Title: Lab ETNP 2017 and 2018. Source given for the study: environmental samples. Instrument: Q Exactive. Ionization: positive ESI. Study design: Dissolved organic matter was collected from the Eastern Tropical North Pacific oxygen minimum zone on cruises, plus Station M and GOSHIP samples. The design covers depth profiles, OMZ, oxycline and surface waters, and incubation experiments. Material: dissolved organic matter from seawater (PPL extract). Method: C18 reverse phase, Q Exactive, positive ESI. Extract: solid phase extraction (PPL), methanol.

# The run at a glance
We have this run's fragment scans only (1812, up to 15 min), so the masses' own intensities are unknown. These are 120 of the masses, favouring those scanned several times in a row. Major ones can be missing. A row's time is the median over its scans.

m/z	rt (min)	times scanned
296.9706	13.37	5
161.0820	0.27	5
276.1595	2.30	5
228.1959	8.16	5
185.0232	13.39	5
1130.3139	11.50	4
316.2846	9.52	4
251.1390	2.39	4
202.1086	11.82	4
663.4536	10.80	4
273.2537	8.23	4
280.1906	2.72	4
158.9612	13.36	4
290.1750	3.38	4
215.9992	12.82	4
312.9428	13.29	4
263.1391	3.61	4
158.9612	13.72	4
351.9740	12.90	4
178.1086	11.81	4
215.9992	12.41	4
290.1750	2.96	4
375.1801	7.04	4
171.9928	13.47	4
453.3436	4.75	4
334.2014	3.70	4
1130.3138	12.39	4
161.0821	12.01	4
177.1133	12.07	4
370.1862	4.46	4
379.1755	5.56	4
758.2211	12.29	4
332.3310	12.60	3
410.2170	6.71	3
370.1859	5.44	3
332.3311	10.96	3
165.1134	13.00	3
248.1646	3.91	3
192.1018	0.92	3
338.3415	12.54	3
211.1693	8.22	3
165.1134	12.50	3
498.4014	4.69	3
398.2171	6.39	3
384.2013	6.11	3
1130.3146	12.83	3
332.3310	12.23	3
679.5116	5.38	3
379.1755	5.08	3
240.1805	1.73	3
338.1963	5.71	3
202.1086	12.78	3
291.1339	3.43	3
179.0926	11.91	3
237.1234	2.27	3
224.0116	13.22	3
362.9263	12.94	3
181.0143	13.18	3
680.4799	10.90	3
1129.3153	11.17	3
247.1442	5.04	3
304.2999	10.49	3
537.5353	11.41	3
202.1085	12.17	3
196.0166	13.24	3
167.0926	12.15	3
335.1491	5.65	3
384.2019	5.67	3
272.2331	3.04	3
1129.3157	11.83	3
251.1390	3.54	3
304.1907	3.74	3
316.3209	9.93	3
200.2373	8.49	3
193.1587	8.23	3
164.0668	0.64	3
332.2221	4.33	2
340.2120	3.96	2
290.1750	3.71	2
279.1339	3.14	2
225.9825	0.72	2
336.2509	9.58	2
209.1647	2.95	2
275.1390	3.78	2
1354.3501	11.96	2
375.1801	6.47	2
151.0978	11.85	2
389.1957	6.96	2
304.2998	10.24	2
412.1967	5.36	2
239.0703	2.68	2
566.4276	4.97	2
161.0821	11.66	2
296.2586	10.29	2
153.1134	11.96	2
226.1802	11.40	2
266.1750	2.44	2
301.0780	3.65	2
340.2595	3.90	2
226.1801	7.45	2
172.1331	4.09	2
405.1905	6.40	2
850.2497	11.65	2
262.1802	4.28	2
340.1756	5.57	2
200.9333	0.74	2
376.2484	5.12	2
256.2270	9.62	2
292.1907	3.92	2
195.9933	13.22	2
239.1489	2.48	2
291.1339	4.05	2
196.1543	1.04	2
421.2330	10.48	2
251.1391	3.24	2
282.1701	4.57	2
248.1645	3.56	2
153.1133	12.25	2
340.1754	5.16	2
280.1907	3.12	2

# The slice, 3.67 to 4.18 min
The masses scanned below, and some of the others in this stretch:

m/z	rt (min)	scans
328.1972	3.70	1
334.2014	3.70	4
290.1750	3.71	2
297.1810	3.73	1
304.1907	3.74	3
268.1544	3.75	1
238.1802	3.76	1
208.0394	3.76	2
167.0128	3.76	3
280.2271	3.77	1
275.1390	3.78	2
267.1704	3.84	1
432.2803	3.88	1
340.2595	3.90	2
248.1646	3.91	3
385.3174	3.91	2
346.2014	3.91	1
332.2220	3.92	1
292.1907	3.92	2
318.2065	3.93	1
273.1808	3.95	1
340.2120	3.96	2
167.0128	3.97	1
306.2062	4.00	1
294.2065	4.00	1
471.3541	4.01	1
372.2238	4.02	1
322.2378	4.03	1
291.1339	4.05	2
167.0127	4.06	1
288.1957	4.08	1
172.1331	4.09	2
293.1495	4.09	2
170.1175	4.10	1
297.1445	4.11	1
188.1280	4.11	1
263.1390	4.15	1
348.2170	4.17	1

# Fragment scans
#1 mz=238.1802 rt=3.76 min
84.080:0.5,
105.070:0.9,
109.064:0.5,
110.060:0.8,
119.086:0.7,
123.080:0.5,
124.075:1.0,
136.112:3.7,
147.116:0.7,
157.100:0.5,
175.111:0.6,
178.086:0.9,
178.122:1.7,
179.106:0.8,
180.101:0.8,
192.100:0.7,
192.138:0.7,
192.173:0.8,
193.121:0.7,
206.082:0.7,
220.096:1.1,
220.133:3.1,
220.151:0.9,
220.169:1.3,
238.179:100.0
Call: Composition C14H24NO2+; not identified further.

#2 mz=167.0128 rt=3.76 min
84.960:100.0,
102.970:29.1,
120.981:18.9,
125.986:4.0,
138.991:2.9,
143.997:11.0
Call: Likely inorganic or metal-containing ion.

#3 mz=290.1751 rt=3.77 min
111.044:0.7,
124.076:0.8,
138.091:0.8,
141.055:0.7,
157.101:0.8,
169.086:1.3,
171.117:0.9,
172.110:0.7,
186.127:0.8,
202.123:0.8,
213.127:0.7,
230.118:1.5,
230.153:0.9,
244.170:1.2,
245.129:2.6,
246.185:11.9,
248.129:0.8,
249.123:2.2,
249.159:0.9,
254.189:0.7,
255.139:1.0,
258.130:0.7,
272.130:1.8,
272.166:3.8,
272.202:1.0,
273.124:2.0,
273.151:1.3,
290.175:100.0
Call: Composition C17H24NO3+; not identified further.
Peak assignments:
  290.175 C17H24NO3+ (precursor)
  272.166 C17H22NO2+
  255.139 C17H19O2+
  248.129 C14H18NO3+
  246.185 C16H24NO+
  244.170 C16H22NO+
  230.118 C14H16NO2+
  213.127 C15H17O+
  202.123 C13H16NO+
  171.117 C13H15+
  169.086 C9H13O3+
  157.101 C12H13+
  141.055 C7H9O3+
  138.091 C8H12NO+
  124.076 C7H10NO+
  111.044 C6H7O2+

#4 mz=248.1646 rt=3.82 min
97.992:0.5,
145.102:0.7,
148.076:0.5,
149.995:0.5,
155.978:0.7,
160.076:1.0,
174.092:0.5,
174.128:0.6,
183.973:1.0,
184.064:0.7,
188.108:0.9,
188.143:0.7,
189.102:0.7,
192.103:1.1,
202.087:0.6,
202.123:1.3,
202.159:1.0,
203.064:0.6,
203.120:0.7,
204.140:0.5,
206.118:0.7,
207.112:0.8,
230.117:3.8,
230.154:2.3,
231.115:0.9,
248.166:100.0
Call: Composition C15H22NO2+; not identified further.

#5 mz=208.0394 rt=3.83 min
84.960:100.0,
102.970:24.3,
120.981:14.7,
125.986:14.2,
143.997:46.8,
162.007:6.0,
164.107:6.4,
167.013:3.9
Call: Probably not a sample metabolite as such: calcium adduct ion, CaC7H10N3O2+.

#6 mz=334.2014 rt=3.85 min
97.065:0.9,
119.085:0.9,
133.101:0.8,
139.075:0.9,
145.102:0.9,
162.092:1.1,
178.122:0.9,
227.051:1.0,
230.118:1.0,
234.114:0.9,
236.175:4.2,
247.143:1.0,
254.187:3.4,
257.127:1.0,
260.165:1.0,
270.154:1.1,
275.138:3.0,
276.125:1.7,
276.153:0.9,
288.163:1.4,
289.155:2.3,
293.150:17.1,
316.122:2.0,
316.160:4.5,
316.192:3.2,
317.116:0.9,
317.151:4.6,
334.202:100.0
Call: Best ion formula, uncertain: C19H28NO4+.

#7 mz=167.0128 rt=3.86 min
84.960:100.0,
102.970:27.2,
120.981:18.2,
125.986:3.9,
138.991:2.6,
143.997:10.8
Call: Likely inorganic or metal-containing ion.

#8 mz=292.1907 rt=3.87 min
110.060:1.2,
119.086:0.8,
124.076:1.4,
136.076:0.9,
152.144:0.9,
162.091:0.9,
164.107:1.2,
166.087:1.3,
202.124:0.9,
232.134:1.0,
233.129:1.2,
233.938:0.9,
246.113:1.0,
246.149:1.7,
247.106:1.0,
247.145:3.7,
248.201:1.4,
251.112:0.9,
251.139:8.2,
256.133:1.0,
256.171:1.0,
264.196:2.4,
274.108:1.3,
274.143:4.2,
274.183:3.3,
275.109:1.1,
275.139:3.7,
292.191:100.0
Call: Best ion formula, uncertain: C17H26NO3+.

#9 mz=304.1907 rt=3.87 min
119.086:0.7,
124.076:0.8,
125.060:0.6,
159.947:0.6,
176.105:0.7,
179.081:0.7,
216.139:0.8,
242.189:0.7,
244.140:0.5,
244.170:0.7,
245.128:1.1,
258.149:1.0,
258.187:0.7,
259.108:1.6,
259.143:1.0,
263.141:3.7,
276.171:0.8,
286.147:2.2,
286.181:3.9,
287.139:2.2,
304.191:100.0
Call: Best ion formula, uncertain: C18H26NO3+.

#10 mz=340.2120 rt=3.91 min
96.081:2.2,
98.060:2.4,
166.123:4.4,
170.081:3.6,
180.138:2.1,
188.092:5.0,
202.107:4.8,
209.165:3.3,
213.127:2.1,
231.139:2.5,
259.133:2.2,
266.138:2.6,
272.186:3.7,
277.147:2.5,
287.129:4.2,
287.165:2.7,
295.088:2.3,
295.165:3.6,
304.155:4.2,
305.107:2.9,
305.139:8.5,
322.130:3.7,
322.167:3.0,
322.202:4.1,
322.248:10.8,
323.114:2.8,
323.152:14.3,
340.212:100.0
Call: Best ion formula, uncertain: C18H30NO5+. This spectrum alone may not be enough to confirm it.

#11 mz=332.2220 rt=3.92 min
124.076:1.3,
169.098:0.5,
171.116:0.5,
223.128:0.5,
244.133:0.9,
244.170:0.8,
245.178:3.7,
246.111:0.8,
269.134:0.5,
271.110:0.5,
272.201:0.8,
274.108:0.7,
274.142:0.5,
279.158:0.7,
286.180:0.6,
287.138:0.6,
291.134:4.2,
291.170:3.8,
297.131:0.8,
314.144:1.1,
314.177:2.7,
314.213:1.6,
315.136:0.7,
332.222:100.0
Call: Best ion formula, uncertain: C20H30NO3+.

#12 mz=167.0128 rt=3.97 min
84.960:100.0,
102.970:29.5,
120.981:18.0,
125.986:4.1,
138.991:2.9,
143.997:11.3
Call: Likely inorganic or metal-containing ion.

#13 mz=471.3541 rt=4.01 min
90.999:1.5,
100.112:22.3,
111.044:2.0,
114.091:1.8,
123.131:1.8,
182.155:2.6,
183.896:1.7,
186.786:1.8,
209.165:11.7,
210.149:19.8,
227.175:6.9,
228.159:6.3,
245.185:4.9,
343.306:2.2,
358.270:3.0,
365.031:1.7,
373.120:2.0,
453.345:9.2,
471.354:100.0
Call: C24H47N4O5+; most likely C24H46N4O5 as [M+H]+. No structure assigned. Class: Fatty Acyls.
Peak assignments:
  471.354 C24H47N4O5+ (precursor)
  453.345 C24H45N4O4+
  358.270 C18H36N3O4+
  343.306 C18H39N4O2+
  245.185 C12H25N2O3+
  228.159 C12H22NO3+
  227.175 C12H23N2O2+
  210.149 C12H20NO2+
  209.165 C12H21N2O+
  182.155 C11H20NO+
  114.091 C6H12NO+
  111.044 C6H7O2+
  100.112 C6H14N+

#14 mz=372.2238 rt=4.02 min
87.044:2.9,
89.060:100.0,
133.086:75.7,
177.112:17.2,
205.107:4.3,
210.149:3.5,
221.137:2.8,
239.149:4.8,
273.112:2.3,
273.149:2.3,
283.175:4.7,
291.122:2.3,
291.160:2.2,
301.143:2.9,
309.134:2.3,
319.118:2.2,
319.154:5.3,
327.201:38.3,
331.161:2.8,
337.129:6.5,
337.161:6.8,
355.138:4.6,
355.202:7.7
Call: C15H34NO9+; most likely C15H30O9 as [M+NH4]+. No structure assigned.
Peak assignments:
  327.201 C14H31O8+
  283.175 C12H27O7+
  239.149 C10H23O6+
  177.112 C8H17O4+
  133.086 C6H13O3+
  89.060 C4H9O2+
Structure candidates for C15H30O9 [M+NH4]+, most likely first:
  O=C(O)CCOCCOCCOCCOCCOCCOCCO, p=0.11
  O=COCCOCCOCCOCCOCCOCCOCCO (in silico), p=0.10
  other, p=0.79

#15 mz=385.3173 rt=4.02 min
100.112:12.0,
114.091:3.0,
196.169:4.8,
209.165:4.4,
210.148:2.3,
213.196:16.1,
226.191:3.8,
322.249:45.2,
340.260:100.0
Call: Losses from the precursor: C2H7N to 340.260. Candidate ion formulas, none certain: C20H41N4O3+ 0.76. Top candidate: [M+H]+ of C20H40N4O3. Assuming C20H41N4O3+: assigned product ions: 340.260 C18H34N3O3+, 322.249 C18H32N3O2+, 213.196 C12H25N2O+, 209.165 C12H21N2O+, 196.169 C12H22NO+, 100.112 C6H14N+. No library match.

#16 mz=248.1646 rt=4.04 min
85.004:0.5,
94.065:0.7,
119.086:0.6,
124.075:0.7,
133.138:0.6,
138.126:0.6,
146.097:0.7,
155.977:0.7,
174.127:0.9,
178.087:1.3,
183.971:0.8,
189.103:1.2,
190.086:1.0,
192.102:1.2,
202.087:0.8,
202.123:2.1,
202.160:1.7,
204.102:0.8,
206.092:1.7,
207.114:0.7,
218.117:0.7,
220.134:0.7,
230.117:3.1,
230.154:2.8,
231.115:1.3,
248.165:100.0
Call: Composition C15H22NO2+; not identified further.
Peak assignments:
  248.165 C15H22NO2+ (precursor)
  230.154 C15H20NO+
  220.134 C13H18NO2+
  218.117 C13H16NO2+
  204.102 C12H14NO2+
  202.160 C14H20N+
  202.123 C13H16NO+
  192.102 C11H14NO2+
  190.086 C11H12NO2+
  178.087 C10H12NO2+
  146.097 C10H12N+
  124.075 C7H10NO+
  119.086 C9H11+
  94.065 C6H8N+
Structure candidates for C15H21NO2 [M+H]+, most likely first:
  Meperidine, CCOC(=O)C1(c2ccccc2)CCN(C)CC1, p=0.24
  CCCc1nc2c(cc1C(=O)O)C(C)CC(C)C2, p=0.04
  CCCc1nc2c(cc1C(=O)O)CC(CC)CC2, p=0.03
  other, p=0.69

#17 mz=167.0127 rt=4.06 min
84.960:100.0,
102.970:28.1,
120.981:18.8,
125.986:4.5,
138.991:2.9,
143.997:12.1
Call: Likely inorganic or metal-containing ion.

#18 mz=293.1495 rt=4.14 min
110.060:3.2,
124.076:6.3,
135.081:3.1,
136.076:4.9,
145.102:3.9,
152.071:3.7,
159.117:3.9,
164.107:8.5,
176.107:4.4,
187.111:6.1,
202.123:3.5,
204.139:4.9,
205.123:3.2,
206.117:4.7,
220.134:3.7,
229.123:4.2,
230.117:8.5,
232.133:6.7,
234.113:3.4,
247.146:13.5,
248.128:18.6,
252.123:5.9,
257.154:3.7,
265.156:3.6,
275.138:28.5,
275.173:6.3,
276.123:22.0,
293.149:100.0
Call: C15H21N2O4+; most likely C15H20N2O4 as [M+H]+. No structure assigned.
Peak assignments:
  293.149 C15H21N2O4+ (precursor)
  276.123 C15H18NO4+
  252.123 C13H18NO4+
  248.128 C14H18NO3+
  234.113 C13H16NO3+
  232.133 C14H18NO2+
  230.117 C14H16NO2+
  220.134 C13H18NO2+
  206.117 C12H16NO2+
  205.123 C13H17O2+
  204.139 C13H18NO+
  202.123 C13H16NO+
  187.111 C13H15O+
  176.107 C11H14NO+
  164.107 C10H14NO+
  159.117 C12H15+
  152.071 C8H10NO2+
  145.102 C11H13+
  136.076 C8H10NO+
  135.081 C9H11O+
  124.076 C7H10NO+
  110.060 C6H8NO+
Structure candidates for C15H20N2O4 [M+H]+, most likely first:
  Bripiodionen, CC(C)C1OC(=C2C(=O)C(CC(N)=O)N=C2O)C=CC1C, p=0.17
  Epiderstatin, CC1CC(C)C(O)=NC1=CC(=O)CC1CC(=O)N=C(O)C1, p=0.09
  other, p=0.74

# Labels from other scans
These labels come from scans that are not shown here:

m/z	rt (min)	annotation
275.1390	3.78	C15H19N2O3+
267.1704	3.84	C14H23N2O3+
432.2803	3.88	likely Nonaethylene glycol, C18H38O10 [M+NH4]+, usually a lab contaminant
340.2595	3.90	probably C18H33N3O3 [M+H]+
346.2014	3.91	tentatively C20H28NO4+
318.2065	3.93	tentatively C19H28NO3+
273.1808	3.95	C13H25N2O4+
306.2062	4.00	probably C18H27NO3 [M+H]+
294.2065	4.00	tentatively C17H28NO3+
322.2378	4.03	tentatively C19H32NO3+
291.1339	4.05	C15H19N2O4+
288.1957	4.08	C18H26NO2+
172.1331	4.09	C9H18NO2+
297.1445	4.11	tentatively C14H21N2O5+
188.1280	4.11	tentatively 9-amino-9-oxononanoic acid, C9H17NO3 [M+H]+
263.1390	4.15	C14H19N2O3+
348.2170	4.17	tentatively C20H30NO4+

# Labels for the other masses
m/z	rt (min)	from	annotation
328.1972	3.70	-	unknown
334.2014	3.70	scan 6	tentatively C19H28NO4+
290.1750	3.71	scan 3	C17H24NO3+
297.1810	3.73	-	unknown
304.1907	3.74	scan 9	tentatively C18H26NO3+
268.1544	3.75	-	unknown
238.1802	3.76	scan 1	probably C14H24NO2+
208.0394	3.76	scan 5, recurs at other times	probably a calcium adduct ion (perhaps background, or a peak's tail)
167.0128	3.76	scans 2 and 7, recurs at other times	probably an inorganic or metal-containing ion (perhaps background, or a peak's tail)
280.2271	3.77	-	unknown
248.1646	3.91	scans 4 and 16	probably C15H22NO2+
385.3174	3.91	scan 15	unknown
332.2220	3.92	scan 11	tentatively C20H30NO3+
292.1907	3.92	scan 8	tentatively C17H26NO3+
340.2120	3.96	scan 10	tentatively C18H30NO5+
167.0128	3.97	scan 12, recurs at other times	probably an inorganic or metal-containing ion (perhaps background, or a peak's tail)
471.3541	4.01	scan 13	probably C24H46N4O5 [M+H]+
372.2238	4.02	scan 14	probably C15H30O9 [M+NH4]+
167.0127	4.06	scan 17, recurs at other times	probably an inorganic or metal-containing ion (perhaps background, or a peak's tail)
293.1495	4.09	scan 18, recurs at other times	probably C15H20N2O4 [M+H]+ (perhaps background, or a peak's tail)
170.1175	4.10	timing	probably [M+H-H2O]+ of the molecule that gives 188.1280 (tentatively 9-amino-9-oxononanoic acid)

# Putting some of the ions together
- At 4.11 min, 2 masses probably come from one molecule, tentatively 9-amino-9-oxononanoic acid (C9H17NO3): 188.1280 [M+H]+ and 170.1175 [M+H-H2O]+.